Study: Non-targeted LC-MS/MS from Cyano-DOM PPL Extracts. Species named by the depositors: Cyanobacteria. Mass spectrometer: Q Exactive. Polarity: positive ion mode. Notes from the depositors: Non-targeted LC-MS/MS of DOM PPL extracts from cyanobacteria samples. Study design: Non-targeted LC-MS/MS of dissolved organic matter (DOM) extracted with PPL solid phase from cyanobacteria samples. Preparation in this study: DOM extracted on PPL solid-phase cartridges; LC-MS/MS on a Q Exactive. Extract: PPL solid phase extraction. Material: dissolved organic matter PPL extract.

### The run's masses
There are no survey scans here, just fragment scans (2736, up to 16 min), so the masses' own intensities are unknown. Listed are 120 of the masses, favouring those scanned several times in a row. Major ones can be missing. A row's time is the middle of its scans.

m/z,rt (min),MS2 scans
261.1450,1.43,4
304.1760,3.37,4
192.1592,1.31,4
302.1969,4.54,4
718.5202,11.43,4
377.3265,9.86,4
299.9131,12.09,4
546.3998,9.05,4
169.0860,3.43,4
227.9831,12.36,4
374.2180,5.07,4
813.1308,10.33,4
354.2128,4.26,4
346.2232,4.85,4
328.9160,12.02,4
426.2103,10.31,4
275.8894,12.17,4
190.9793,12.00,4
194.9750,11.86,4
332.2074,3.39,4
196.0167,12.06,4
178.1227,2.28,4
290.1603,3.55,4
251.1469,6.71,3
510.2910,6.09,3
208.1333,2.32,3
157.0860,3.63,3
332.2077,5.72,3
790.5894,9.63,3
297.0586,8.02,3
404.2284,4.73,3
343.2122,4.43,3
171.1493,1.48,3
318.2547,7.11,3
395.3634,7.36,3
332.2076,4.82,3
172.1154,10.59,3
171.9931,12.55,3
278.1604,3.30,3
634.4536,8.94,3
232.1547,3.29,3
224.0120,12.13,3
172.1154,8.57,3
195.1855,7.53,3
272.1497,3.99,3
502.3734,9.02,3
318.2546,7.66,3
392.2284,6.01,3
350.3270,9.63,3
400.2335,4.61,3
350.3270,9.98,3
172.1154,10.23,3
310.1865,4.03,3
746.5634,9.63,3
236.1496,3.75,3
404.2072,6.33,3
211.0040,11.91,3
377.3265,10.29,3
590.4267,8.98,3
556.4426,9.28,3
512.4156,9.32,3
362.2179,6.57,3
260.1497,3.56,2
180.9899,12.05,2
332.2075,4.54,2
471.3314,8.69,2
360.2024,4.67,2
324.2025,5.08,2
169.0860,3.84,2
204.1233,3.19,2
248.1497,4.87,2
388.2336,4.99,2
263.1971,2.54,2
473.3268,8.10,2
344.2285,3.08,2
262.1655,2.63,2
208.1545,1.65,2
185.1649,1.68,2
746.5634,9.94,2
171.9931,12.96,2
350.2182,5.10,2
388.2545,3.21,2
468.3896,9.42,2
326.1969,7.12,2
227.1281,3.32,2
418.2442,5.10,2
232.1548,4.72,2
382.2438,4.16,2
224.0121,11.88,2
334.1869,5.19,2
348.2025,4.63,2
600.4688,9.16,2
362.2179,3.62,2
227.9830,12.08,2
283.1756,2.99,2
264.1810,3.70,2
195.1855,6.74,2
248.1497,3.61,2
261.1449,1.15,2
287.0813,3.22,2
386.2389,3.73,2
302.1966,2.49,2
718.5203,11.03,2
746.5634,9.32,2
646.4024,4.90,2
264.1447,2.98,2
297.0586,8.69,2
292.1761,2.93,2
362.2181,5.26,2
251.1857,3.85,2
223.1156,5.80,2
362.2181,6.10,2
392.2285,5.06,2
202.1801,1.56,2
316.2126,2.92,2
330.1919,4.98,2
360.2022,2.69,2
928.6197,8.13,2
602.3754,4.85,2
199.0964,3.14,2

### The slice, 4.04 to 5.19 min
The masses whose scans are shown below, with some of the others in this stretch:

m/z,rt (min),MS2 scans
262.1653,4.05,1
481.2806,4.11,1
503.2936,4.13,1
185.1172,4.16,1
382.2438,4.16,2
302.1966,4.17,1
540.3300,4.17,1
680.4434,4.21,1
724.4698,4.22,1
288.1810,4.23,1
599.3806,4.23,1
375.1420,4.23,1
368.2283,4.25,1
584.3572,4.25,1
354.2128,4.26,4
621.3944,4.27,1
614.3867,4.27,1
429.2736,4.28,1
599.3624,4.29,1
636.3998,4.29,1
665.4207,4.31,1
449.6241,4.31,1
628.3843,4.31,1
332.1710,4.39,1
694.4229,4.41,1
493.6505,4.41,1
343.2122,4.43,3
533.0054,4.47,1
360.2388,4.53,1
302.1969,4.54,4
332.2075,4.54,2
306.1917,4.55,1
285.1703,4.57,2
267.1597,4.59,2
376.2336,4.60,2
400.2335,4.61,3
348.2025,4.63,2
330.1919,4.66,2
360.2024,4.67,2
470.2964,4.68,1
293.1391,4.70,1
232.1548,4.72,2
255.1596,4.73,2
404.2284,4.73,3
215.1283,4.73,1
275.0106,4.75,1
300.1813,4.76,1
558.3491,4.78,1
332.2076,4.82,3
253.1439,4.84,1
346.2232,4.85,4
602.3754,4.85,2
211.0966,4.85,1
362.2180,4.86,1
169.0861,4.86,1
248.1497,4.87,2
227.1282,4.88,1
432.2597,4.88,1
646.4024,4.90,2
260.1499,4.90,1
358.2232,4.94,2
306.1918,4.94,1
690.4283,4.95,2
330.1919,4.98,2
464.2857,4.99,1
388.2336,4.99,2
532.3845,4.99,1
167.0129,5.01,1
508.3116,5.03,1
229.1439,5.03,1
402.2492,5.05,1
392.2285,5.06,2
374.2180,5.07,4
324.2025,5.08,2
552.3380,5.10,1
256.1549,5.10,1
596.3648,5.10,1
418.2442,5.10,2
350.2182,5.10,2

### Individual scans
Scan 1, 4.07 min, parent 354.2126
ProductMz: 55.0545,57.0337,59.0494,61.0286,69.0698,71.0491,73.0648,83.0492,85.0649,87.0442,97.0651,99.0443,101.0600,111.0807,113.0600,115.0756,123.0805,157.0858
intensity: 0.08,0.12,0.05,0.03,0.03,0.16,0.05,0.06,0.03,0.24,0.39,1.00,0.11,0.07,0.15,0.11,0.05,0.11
Likely formula C15H28O8 ([M+NH4]+, ion C15H32NO8+). Estimated probability 0.94.
Peak assignments: 55.0545: C4H7+; 57.0337: C3H5O+; 59.0494: C3H7O+; 71.0491: C4H7O+; 73.0648: C4H9O+; 83.0492: C5H7O+; 87.0442: C4H7O2+; 97.0651: C6H9O+; 99.0443: C5H7O2+; 101.0600: C5H9O2+; 111.0807: C7H11O+; 113.0600: C6H9O2+; 115.0756: C6H11O2+; 123.0805: C8H11O+; 157.0858: C8H13O3+

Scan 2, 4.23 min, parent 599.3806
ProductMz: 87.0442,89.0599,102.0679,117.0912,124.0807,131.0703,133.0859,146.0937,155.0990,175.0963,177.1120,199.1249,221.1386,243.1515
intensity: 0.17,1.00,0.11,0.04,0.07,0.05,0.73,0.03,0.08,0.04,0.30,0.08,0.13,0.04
By mass alone: 89.0599 C4H9O2+, 87.0442 C4H7O2+. Often a marker: 89.0599 (polyethylene glycol unit); isomers are possible. Formula: undetermined. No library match.

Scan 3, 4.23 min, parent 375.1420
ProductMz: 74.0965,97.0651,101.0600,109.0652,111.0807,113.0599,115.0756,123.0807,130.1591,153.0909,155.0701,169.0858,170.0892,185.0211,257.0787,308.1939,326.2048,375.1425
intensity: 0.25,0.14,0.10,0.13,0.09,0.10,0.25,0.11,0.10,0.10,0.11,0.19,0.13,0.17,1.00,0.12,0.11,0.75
Comes out with scan 1, and together they fit one molecule, C15H28O8, as [M+NH4]+ there and [M+K]+ here. So this ion is probably C15H28KO8+.
Peak assignments: 97.0651: C6H9O+; 101.0600: C5H9O2+; 109.0652: C7H9O+; 111.0807: C7H11O+; 113.0599: C6H9O2+; 115.0756: C6H11O2+; 123.0807: C8H11O+; 153.0909: C9H13O2+; 155.0701: C8H11O3+; 169.0858: C9H13O3+; 185.0211: C6H10KO4+; 257.0787: C10H18KO5+; 375.1425: C15H28KO8+ precursor

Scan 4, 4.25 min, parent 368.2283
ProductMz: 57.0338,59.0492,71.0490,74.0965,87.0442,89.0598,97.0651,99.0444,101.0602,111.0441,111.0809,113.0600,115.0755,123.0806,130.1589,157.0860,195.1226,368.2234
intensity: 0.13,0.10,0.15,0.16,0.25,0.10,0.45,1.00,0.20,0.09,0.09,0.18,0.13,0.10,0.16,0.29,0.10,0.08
Likely formula C16H30O8 ([M+NH4]+, ion C16H34NO8+). Estimated probability 0.96.
Peak assignments: 57.0338: C3H5O+; 59.0492: C3H7O+; 71.0490: C4H7O+; 87.0442: C4H7O2+; 89.0598: C4H9O2+; 97.0651: C6H9O+; 99.0444: C5H7O2+; 101.0602: C5H9O2+; 111.0441: C6H7O2+; 111.0809: C7H11O+; 113.0600: C6H9O2+; 115.0755: C6H11O2+; 123.0806: C8H11O+; 157.0860: C8H13O3+; 195.1226: C8H19O5+

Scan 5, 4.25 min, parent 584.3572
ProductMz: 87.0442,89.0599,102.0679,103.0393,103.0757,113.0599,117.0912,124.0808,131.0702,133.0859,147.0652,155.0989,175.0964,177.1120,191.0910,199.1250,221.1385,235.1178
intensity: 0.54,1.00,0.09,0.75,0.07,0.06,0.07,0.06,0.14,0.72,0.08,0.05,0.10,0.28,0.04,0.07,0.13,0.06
By mass alone: 103.0393 C4H7O3+, 89.0599 C4H9O2+, 87.0442 C4H7O2+. Often a marker: 89.0599 (polyethylene glycol unit); isomers are possible. Tentative formulas, best first: C27H55NO10P+, score 0.23; C34H50NO7+, score 0.09. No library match.

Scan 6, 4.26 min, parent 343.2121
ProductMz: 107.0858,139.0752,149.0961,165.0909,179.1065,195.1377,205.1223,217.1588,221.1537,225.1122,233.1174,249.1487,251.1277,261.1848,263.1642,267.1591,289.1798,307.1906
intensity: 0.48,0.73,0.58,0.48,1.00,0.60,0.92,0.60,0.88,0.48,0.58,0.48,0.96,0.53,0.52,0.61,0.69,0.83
Likely formula C18H30O6 ([M+H]+, ion C18H31O6+). Estimated probability 0.91.
Peak assignments: 107.0858: C8H11+; 139.0752: C8H11O2+; 149.0961: C10H13O+; 165.0909: C10H13O2+; 179.1065: C11H15O2+; 195.1377: C12H19O2+; 217.1588: C15H21O+; 221.1537: C14H21O2+; 225.1122: C12H17O4+; 249.1487: C15H21O3+; 261.1848: C17H25O2+; 263.1642: C16H23O3+; 267.1591: C15H23O4+ loss of C3H8O2; 289.1798: C18H25O3+ loss of 3 H2O; 307.1906: C18H27O4+ loss of 2 H2O

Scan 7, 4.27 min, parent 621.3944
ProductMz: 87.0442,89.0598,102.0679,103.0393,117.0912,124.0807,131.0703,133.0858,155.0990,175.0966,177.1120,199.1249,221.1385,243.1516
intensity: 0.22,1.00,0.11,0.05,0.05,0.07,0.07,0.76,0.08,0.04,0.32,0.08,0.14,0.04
By mass alone: 103.0393 C4H7O3+, 89.0598 C4H9O2+, 87.0442 C4H7O2+. Often a marker: 89.0598 (polyethylene glycol unit); isomers are possible. Formula: undetermined. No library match.

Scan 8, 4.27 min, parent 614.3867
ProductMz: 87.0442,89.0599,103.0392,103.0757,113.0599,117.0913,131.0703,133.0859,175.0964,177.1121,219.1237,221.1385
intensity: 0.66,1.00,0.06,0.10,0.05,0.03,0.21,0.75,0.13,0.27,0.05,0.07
By mass alone: 103.0392 C4H7O3+, 89.0599 C4H9O2+, 87.0442 C4H7O2+. Often a marker: 89.0599 (polyethylene glycol unit); isomers are possible. Formula: undetermined. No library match.

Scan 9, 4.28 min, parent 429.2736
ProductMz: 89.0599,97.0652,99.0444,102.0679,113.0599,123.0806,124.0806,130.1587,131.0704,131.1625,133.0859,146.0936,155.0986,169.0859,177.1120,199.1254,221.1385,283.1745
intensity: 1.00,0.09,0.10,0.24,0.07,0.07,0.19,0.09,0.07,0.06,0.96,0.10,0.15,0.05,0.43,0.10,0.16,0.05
By mass alone: 130.1587 C8H20N+, 89.0599 C4H9O2+. Often a marker: 89.0599 (polyethylene glycol unit); isomers are possible. Formula: undetermined. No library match.

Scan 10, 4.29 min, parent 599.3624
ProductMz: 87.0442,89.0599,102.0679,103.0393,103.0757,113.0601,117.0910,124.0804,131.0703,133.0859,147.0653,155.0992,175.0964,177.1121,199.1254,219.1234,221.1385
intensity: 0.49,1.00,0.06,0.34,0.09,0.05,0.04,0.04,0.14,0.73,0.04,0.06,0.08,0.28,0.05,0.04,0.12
By mass alone: 103.0393 C4H7O3+, 89.0599 C4H9O2+, 87.0442 C4H7O2+. Often a marker: 89.0599 (polyethylene glycol unit); isomers are possible. Formula: undetermined. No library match.

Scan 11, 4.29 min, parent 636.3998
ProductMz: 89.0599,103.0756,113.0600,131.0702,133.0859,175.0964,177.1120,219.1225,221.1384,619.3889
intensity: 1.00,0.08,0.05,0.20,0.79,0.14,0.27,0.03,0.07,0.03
By mass alone: 89.0599 C4H9O2+. Often a marker: 89.0599 (polyethylene glycol unit); isomers are possible. Tentative formulas, best first: C35H59NO7P+, score 0.13. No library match.

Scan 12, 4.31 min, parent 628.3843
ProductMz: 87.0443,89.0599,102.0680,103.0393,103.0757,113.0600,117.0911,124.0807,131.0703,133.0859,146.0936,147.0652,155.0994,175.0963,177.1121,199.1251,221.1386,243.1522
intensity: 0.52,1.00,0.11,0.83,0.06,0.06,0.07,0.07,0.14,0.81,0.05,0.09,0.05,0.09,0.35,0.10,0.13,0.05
By mass alone: 103.0393 C4H7O3+, 89.0599 C4H9O2+, 87.0443 C4H7O2+. Often a marker: 89.0599 (polyethylene glycol unit); isomers are possible. Tentative formulas, best first: C29H59NO11P+, score 0.18. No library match.

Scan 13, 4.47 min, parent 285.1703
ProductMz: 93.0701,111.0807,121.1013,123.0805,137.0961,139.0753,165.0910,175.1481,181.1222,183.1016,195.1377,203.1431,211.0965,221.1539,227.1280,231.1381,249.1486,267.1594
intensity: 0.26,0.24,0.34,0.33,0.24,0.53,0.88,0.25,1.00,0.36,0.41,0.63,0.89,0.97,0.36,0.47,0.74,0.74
Ion formula C15H25O5+; adduct and structure open. Estimated probability 1.00.
Peak assignments: 93.0701: C7H9+; 111.0807: C7H11O+; 121.1013: C9H13+; 123.0805: C8H11O+; 137.0961: C9H13O+; 139.0753: C8H11O2+; 165.0910: C10H13O2+; 175.1481: C13H19+; 181.1222: C11H17O2+; 183.1016: C10H15O3+; 195.1377: C12H19O2+ loss of C3H6O3; 203.1431: C14H19O+; 211.0965: C11H15O4+ loss of C4H10O; 221.1539: C14H21O2+ loss of CH2O2 + H2O; 227.1280: C12H19O4+ loss of C3H6O; 231.1381: C15H19O2+ loss of 3 H2O; 249.1486: C15H21O3+ loss of 2 H2O; 267.1594: C15H23O4+ loss of H2O

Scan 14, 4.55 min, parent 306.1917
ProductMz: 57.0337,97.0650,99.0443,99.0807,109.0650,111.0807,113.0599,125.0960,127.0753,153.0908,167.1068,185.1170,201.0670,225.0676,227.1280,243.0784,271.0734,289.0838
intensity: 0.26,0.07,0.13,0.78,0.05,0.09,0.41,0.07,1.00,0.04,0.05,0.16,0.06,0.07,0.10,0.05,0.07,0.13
Likely formula C14H24O6 ([M+NH4]+, ion C14H28NO6+). Estimated probability 0.95.
Peak assignments: 57.0337: C3H5O+; 97.0650: C6H9O+; 99.0443: C5H7O2+; 99.0807: C6H11O+; 109.0650: C7H9O+; 111.0807: C7H11O+; 113.0599: C6H9O2+; 125.0960: C8H13O+; 127.0753: C7H11O2+; 153.0908: C9H13O2+; 167.1068: C10H15O2+; 185.1170: C10H17O3+; 227.1280: C12H19O4+

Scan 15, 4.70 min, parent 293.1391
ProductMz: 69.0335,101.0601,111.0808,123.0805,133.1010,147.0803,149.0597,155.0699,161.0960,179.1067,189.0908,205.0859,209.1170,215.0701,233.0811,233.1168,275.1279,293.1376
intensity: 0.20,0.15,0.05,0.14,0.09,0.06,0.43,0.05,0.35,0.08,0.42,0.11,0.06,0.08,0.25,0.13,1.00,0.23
Likely formula C16H20O5 ([M+H]+, ion C16H21O5+). Estimated probability 0.92.
Peak assignments: 69.0335: C4H5O+; 101.0601: C5H9O2+; 111.0808: C7H11O+; 123.0805: C8H11O+; 147.0803: C10H11O+; 149.0597: C9H9O2+; 155.0699: C8H11O3+; 161.0960: C11H13O+; 179.1067: C11H15O2+; 189.0908: C12H13O2+; 205.0859: C12H13O3+ loss of C4H8O2; 209.1170: C12H17O3+ loss of C4H4O2; 215.0701: C13H11O3+; 233.0811: C13H13O4+ loss of C3H8O; 233.1168: C14H17O3+ loss of C2H4O2; 275.1279: C16H19O4+ loss of H2O; 293.1376: C16H21O5+ precursor

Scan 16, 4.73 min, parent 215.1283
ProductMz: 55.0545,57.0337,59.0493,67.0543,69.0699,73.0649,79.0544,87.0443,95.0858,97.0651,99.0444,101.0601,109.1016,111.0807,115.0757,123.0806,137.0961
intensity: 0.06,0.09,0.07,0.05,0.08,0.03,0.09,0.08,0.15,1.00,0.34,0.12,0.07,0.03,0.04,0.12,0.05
Likely formula C11H18O4 ([M+H]+, ion C11H19O4+). Estimated probability 0.93.
Peak assignments: 55.0545: C4H7+; 57.0337: C3H5O+; 59.0493: C3H7O+; 67.0543: C5H7+; 69.0699: C5H9+; 79.0544: C6H7+; 87.0443: C4H7O2+; 95.0858: C7H11+; 97.0651: C6H9O+; 99.0444: C5H7O2+; 101.0601: C5H9O2+; 109.1016: C8H13+; 115.0757: C6H11O2+; 123.0806: C8H11O+ loss of C3H8O3; 137.0961: C9H13O+ loss of C2H6O3

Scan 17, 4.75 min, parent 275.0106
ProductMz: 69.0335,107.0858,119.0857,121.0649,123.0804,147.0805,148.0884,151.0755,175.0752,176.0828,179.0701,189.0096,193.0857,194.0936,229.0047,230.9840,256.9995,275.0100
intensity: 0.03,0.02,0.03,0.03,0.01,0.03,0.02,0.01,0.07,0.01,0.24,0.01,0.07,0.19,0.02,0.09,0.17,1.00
Likely calcium adduct ion: CaC5H15O8S+. Estimated probability 0.51.

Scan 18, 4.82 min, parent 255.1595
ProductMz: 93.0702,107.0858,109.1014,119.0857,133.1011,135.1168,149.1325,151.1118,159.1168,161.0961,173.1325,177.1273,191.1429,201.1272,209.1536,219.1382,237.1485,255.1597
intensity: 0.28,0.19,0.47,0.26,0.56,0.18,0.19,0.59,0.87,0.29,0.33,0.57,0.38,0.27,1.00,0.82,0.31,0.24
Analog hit: Dihydroartemisinin | CC1CCC2C(C)C(O)OC3OC4(C)CCC1C32OO4 | [M+H-H2O]+ | delta -12.0000 | -C. Ion formula C14H23O4+. The scaffold is a hypothesis.
Peak assignments: 93.0702: C7H9+; 107.0858: C8H11+; 109.1014: C8H13+; 119.0857: C9H11+; 135.1168: C10H15+; 149.1325: C11H17+; 151.1118: C10H15O+; 159.1168: C12H15+; 161.0961: C11H13O+; 173.1325: C13H17+; 177.1273: C12H17O+ loss of C2H6O3; 191.1429: C13H19O+ loss of CH2O2 + H2O; 201.1272: C14H17O+ loss of 3 H2O; 209.1536: C13H21O2+ loss of CH2O2; 219.1382: C14H19O2+ loss of 2 H2O; 237.1485: C14H21O3+ loss of H2O; 255.1597: C14H23O4+ precursor

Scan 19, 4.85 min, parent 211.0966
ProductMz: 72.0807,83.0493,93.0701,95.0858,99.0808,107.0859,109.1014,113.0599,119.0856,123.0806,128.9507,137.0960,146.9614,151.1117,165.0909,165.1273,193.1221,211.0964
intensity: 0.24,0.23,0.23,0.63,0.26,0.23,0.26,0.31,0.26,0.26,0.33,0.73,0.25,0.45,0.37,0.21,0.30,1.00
Likely formula C11H14O4 ([M+H]+, ion C11H15O4+). Estimated probability 0.71.
Peak assignments: 83.0493: C5H7O+; 93.0701: C7H9+; 95.0858: C7H11+; 99.0808: C6H11O+; 107.0859: C8H11+; 109.1014: C8H13+; 113.0599: C6H9O2+ loss of C5H6O2; 119.0856: C9H11+ loss of C2H4O4; 123.0806: C8H11O+ loss of C3H4O3; 137.0960: C9H13O+ loss of C2H2O3; 165.0909: C10H13O2+ loss of CH2O2; 211.0964: C11H15O4+ precursor

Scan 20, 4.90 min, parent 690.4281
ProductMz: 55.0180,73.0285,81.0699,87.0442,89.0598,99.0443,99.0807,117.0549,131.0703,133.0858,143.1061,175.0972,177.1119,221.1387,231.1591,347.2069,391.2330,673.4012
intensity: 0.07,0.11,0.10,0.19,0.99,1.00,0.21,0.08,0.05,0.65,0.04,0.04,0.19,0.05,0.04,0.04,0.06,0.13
Likely formula C31H60O15 ([M+NH4]+, ion C31H64NO15+). Estimated probability 0.98. Class: Organooxygen compounds.
Peak assignments: 55.0180: C3H3O+; 73.0285: C3H5O2+; 81.0699: C6H9+; 87.0442: C4H7O2+; 89.0598: C4H9O2+; 99.0443: C5H7O2+; 99.0807: C6H11O+; 117.0549: C5H9O3+; 131.0703: C6H11O3+; 143.1061: C8H15O2+; 177.1119: C8H17O4+; 221.1387: C10H21O5+; 231.1591: C12H23O4+; 673.4012: C31H61O15+ loss of NH3
Structure candidates for C31H60O15 [M+NH4]+, most likely first: C#CCOCCOCCOCCOCCOCCOCCOCCOCCOCCOCCOCCOCCOCCOCCO 19%; C=CC(=O)OCCOCCOCCOCCOCCOCCOCCOCCOCCOCCOCCOCCOCCOCC 6%; not listed 75%

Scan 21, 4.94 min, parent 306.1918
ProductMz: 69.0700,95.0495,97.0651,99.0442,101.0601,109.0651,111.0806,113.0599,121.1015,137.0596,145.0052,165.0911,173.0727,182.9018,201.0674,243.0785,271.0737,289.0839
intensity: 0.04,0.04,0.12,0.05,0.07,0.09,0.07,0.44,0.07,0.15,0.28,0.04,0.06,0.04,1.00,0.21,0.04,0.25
Likely formula C14H24O6 ([M+NH4]+, ion C14H28NO6+). Some main peaks are unassigned, so the spectrum may be mixed.

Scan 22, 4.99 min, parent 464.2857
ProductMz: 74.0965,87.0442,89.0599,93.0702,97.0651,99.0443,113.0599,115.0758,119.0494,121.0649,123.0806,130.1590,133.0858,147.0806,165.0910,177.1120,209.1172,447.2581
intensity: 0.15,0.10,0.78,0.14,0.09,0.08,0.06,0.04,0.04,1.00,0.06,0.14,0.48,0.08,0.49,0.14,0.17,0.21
Tentatively OCCOCCOCCOCCOCCOCCOCCOCCOc1ccccc1 (C22H38O9, [M+NH4]+). Estimated probability 0.66. Class: Phenol ethers.
Peak assignments: 87.0442: C4H7O2+; 89.0599: C4H9O2+; 93.0702: C7H9+; 97.0651: C6H9O+; 99.0443: C5H7O2+; 113.0599: C6H9O2+; 115.0758: C6H11O2+; 121.0649: C8H9O+; 123.0806: C8H11O+; 147.0806: C10H11O+; 165.0910: C10H13O2+; 177.1120: C8H17O4+; 209.1172: C12H17O3+; 447.2581: C22H39O9+ loss of NH3
Structure candidates for C22H38O9 [M+NH4]+, most likely first: OCCOCCOCCOCCOCCOCCOCCOCCOc1ccccc1 66%; not listed 34%

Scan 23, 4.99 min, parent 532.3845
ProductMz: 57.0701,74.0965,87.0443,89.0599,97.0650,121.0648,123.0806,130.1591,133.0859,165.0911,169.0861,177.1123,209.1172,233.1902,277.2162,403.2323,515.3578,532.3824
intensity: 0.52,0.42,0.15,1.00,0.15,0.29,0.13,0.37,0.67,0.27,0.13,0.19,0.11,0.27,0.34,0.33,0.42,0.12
Tentative composition C28H54NO8+. Estimated probability 0.83.
Peak assignments: 57.0701: C4H9+; 87.0443: C4H7O2+; 97.0650: C6H9O+; 121.0648: C8H9O+; 123.0806: C8H11O+; 165.0911: C10H13O2+; 169.0861: C9H13O3+; 209.1172: C12H17O3+; 233.1902: C16H25O+; 277.2162: C18H29O2+; 403.2323: C20H35O8+; 515.3578: C28H51O8+ loss of NH3; 532.3824: C28H54NO8+ precursor

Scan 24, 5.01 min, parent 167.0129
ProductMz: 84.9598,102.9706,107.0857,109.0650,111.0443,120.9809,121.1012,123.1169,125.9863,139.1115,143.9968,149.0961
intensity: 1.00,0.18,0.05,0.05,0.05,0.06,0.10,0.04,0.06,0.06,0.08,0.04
Reads as inorganic or metal-containing ion. Estimated probability 0.80.

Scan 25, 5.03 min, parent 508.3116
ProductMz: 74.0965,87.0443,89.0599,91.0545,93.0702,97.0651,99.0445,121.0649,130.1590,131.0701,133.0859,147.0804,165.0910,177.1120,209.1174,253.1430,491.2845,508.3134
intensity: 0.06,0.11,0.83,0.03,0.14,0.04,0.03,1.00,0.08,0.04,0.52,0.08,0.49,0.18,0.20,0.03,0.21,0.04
[M+NH4]+ of C24H42O10, probably OCCOCCOCCOCCOCCOCCOCCOCCOCCOc1ccccc1. Estimated probability 0.76. Class: Phenol ethers.
Peak assignments: 87.0443: C4H7O2+; 89.0599: C4H9O2+ (*CCOCCO); 93.0702: C7H9+; 97.0651: C6H9O+; 121.0649: C8H9O+ (*CCOc1ccccc1); 131.0701: C6H11O3+; 147.0804: C10H11O+; 165.0910: C10H13O2+ (*CCOCCOc1ccccc1); 177.1120: C8H17O4+ (*CCOCCOCCOCCO); 209.1174: C12H17O3+ (*CCOCCOCCOc1ccccc1); 491.2845: C24H43O10+ loss of NH3; 508.3134: C24H46NO10+ precursor
Structure candidates for C24H42O10 [M+NH4]+, most likely first: OCCOCCOCCOCCOCCOCCOCCOCCOCCOc1ccccc1 76%; not listed 24%

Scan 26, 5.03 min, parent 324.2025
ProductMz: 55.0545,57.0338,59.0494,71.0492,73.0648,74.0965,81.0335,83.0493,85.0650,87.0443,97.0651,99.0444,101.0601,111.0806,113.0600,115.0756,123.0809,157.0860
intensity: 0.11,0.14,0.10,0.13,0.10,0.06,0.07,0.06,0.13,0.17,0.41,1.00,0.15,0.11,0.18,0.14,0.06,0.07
[M+NH4]+ of C14H26O7; a weak lead is C(COCCOCC1CO1)OCCOCCOCC1CO1 or something close to it. Estimated probability 0.50.
Peak assignments: 55.0545: C4H7+; 57.0338: C3H5O+; 59.0494: C3H7O+; 71.0492: C4H7O+; 73.0648: C4H9O+; 81.0335: C5H5O+; 83.0493: C5H7O+; 85.0650: C5H9O+; 87.0443: C4H7O2+; 97.0651: C6H9O+; 99.0444: C5H7O2+; 101.0601: C5H9O2+; 111.0806: C7H11O+; 113.0600: C6H9O2+; 115.0756: C6H11O2+; 123.0809: C8H11O+; 157.0860: C8H13O3+
Structure candidates for C14H26O7 [M+NH4]+, most likely first: C(COCCOCC1CO1)OCCOCCOCC1CO1 10%; COCOC(C1COC(C)(C)O1)C1OC(C)(C)OC1CO 3%; not listed 87%

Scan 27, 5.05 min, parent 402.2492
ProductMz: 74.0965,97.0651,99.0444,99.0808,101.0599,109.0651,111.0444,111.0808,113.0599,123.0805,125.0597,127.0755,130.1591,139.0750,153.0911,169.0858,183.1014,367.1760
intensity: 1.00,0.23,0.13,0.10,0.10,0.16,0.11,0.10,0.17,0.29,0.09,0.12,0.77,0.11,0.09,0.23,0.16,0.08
Ion formula C20H36NO7+; adduct and structure open. Estimated probability 0.91.
Peak assignments: 97.0651: C6H9O+; 99.0444: C5H7O2+; 99.0808: C6H11O+; 101.0599: C5H9O2+; 109.0651: C7H9O+; 111.0444: C6H7O2+; 111.0808: C7H11O+; 113.0599: C6H9O2+; 123.0805: C8H11O+; 125.0597: C7H9O2+; 127.0755: C7H11O2+; 139.0750: C8H11O2+; 153.0911: C9H13O2+; 169.0858: C9H13O3+; 183.1014: C10H15O3+

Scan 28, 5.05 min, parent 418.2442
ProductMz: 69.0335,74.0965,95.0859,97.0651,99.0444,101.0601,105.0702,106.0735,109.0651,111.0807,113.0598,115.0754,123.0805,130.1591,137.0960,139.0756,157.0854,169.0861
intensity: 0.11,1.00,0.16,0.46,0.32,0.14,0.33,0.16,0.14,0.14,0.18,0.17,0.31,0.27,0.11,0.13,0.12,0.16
Tentative composition C20H36NO8+. Estimated probability 0.80.
Peak assignments: 69.0335: C4H5O+; 95.0859: C7H11+; 97.0651: C6H9O+; 99.0444: C5H7O2+; 101.0601: C5H9O2+; 105.0702: C8H9+; 109.0651: C7H9O+; 111.0807: C7H11O+; 113.0598: C6H9O2+; 115.0754: C6H11O2+; 123.0805: C8H11O+; 137.0960: C9H13O+; 139.0756: C8H11O2+; 157.0854: C8H13O3+; 169.0861: C9H13O3+

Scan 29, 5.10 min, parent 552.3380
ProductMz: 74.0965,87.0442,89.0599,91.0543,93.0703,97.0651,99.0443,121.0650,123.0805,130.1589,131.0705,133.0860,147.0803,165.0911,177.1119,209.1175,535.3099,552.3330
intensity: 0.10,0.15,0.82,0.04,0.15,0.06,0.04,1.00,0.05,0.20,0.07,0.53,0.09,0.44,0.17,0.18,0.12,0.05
Ion formula C26H50NO11+; adduct and structure open. Estimated probability 1.00. Class: Phenol ethers.
Peak assignments: 87.0442: C4H7O2+; 89.0599: C4H9O2+; 91.0543: C7H7+; 93.0703: C7H9+; 97.0651: C6H9O+; 99.0443: C5H7O2+; 121.0650: C8H9O+; 123.0805: C8H11O+; 131.0705: C6H11O3+; 147.0803: C10H11O+; 165.0911: C10H13O2+; 177.1119: C8H17O4+; 209.1175: C12H17O3+; 535.3099: C26H47O11+ loss of NH3; 552.3330: C26H50NO11+ precursor

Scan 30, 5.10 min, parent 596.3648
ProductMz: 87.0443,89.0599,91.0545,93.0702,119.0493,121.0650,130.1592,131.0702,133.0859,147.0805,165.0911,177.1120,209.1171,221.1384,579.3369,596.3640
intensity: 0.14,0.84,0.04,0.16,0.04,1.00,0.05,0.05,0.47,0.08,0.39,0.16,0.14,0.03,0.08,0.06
[M+NH4]+ of C28H50O12, probably OCCOCCOCCOCCOCCOCCOCCOCCOCCOCCOCCOc1ccccc1. Estimated probability 0.77. Class: Phenol ethers.
Peak assignments: 87.0443: C4H7O2+; 89.0599: C4H9O2+ (*CCOCCO); 91.0545: C7H7+; 93.0702: C7H9+; 121.0650: C8H9O+ (*CCOc1ccccc1); 131.0702: C6H11O3+; 147.0805: C10H11O+; 165.0911: C10H13O2+ (*CCOCCOc1ccccc1); 177.1120: C8H17O4+ (*CCOCCOCCOCCO); 209.1171: C12H17O3+ (*CCOCCOCCOc1ccccc1); 579.3369: C28H51O12+ loss of NH3; 596.3640: C28H54NO12+ precursor
Structure candidates for C28H50O12 [M+NH4]+, most likely first: OCCOCCOCCOCCOCCOCCOCCOCCOCCOCCOCCOc1ccccc1 77%; not listed 23%

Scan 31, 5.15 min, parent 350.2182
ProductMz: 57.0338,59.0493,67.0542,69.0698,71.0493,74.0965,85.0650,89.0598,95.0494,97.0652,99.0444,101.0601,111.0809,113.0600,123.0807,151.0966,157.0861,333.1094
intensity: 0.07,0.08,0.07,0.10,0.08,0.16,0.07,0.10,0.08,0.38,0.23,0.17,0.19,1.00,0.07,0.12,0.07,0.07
Likely formula C16H28O7 ([M+NH4]+, ion C16H32NO7+). Estimated probability 0.98.
Peak assignments: 57.0338: C3H5O+; 59.0493: C3H7O+; 67.0542: C5H7+; 69.0698: C5H9+; 71.0493: C4H7O+; 85.0650: C5H9O+; 89.0598: C4H9O2+; 95.0494: C6H7O+; 97.0652: C6H9O+; 99.0444: C5H7O2+; 101.0601: C5H9O2+; 111.0809: C7H11O+; 113.0600: C6H9O2+; 123.0807: C8H11O+; 151.0966: C6H15O4+; 157.0861: C8H13O3+

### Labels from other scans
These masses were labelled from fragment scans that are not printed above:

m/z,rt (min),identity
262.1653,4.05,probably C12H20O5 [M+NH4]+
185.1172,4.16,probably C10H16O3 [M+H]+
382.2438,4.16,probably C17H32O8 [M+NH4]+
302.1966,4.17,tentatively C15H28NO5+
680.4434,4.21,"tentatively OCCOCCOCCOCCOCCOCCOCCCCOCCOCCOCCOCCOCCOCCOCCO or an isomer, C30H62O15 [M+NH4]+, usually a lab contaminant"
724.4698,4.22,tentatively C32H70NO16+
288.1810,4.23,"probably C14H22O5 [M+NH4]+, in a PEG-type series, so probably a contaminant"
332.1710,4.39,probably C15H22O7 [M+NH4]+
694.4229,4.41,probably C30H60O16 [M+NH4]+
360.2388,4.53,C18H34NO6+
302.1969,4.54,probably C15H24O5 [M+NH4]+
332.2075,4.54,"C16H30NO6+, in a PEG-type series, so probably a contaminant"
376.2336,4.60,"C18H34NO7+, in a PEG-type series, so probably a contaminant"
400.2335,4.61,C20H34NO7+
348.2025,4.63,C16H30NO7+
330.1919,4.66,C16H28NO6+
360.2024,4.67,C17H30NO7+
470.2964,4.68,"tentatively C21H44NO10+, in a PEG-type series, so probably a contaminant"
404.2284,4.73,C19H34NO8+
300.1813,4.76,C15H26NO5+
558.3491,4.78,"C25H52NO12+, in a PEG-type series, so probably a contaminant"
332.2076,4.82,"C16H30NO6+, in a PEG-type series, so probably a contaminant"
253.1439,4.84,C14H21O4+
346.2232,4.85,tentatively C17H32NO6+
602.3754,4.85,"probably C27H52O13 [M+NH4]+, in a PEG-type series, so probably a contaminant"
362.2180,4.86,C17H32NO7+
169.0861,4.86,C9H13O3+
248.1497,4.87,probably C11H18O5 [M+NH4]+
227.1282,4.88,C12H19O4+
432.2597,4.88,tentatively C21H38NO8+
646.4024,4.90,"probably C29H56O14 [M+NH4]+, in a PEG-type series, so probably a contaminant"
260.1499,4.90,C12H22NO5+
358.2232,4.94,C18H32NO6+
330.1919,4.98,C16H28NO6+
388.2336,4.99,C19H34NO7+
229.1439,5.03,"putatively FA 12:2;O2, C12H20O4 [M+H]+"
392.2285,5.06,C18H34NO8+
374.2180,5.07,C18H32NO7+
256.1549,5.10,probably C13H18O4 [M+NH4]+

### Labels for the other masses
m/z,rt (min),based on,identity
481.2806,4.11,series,"probably an ethoxylated polymer, one of a series 44.026 Da apart in neutral mass"
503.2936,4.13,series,"probably an ethoxylated polymer, one of a series 44.026 Da apart in neutral mass"
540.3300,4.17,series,"probably an ethoxylated polymer, one of a series 44.026 Da apart in neutral mass"
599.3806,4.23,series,"probably an ethoxylated polymer, one of a series 44.026 Da apart in neutral mass"
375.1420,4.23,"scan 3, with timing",probably [M+K]+ of the molecule that gives 354.2128 (C15H28O8)
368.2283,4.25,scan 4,probably C16H30O8 [M+NH4]+
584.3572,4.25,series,"probably an ethoxylated polymer, one of a series 44.026 Da apart in neutral mass"
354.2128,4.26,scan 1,probably C15H28O8 [M+NH4]+
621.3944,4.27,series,"probably an ethoxylated polymer, one of a series 44.026 Da apart in neutral mass"
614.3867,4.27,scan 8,unlabelled
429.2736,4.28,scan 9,unlabelled
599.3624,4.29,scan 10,unlabelled
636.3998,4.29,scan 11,unlabelled
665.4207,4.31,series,"probably an ethoxylated polymer, one of a series 44.026 Da apart in neutral mass"
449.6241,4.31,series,"probably an ethoxylated polymer, one of a series 44.026 Da apart in neutral mass"
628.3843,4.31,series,"probably an ethoxylated polymer, one of a series 44.026 Da apart in neutral mass"
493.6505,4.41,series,"probably an ethoxylated polymer, one of a series 44.026 Da apart in neutral mass"
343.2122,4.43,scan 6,probably C18H30O6 [M+H]+
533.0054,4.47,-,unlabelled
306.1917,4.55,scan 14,probably C14H24O6 [M+NH4]+
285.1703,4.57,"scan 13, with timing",probably [M+H]+ of the molecule that gives 302.1969 (C15H24O5)
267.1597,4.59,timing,probably [M+H-H2O]+ of the molecule that gives 302.1969 (C15H24O5)
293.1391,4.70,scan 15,probably C16H20O5 [M+H]+
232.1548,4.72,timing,probably [M+NH4]+ of the molecule that gives 215.1283 (C11H18O4)
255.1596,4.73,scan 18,C14H23O4+
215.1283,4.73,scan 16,probably C11H18O4 [M+H]+
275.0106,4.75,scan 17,probably a calcium adduct ion
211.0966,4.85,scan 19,probably C11H14O4 [M+H]+
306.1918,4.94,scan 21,probably C14H24O6 [M+NH4]+ (the spectrum may be mixed)
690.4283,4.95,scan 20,"probably C31H60O15 [M+NH4]+, in a PEG-type series, so probably a contaminant"
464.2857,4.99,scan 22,"tentatively OCCOCCOCCOCCOCCOCCOCCOCCOc1ccccc1, C22H38O9 [M+NH4]+, usually a lab contaminant"
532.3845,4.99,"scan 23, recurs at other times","tentatively C28H54NO8+ (perhaps background, or a peak's tail)"
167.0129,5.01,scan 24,probably an inorganic or metal-containing ion
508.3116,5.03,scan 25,"likely OCCOCCOCCOCCOCCOCCOCCOCCOCCOc1ccccc1, C24H42O10 [M+NH4]+, usually a lab contaminant"
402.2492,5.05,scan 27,C20H36NO7+
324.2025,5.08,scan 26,"tentatively C(COCCOCC1CO1)OCCOCCOCC1CO1 or an isomer, C14H26O7 [M+NH4]+, usually a lab contaminant"
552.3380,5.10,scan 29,"C26H50NO11+, in a PEG-type series, so probably a contaminant"
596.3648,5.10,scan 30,"likely OCCOCCOCCOCCOCCOCCOCCOCCOCCOCCOCCOc1ccccc1, C28H50O12 [M+NH4]+, usually a lab contaminant"
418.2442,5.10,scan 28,tentatively C20H36NO8+
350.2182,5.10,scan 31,probably C16H28O7 [M+NH4]+

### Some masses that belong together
- At 4.26 min, 2 masses probably come from one molecule, C15H28O8: 354.2128 [M+NH4]+ and 375.1420 [M+K]+.
- At 4.54 min, 3 masses probably come from one molecule, C15H24O5: 302.1969 [M+NH4]+, 285.1703 [M+H]+ and 267.1597 [M+H-H2O]+.
- At 4.73 min, 2 masses probably come from one molecule, C11H18O4: 215.1283 [M+H]+ and 232.1548 [M+NH4]+.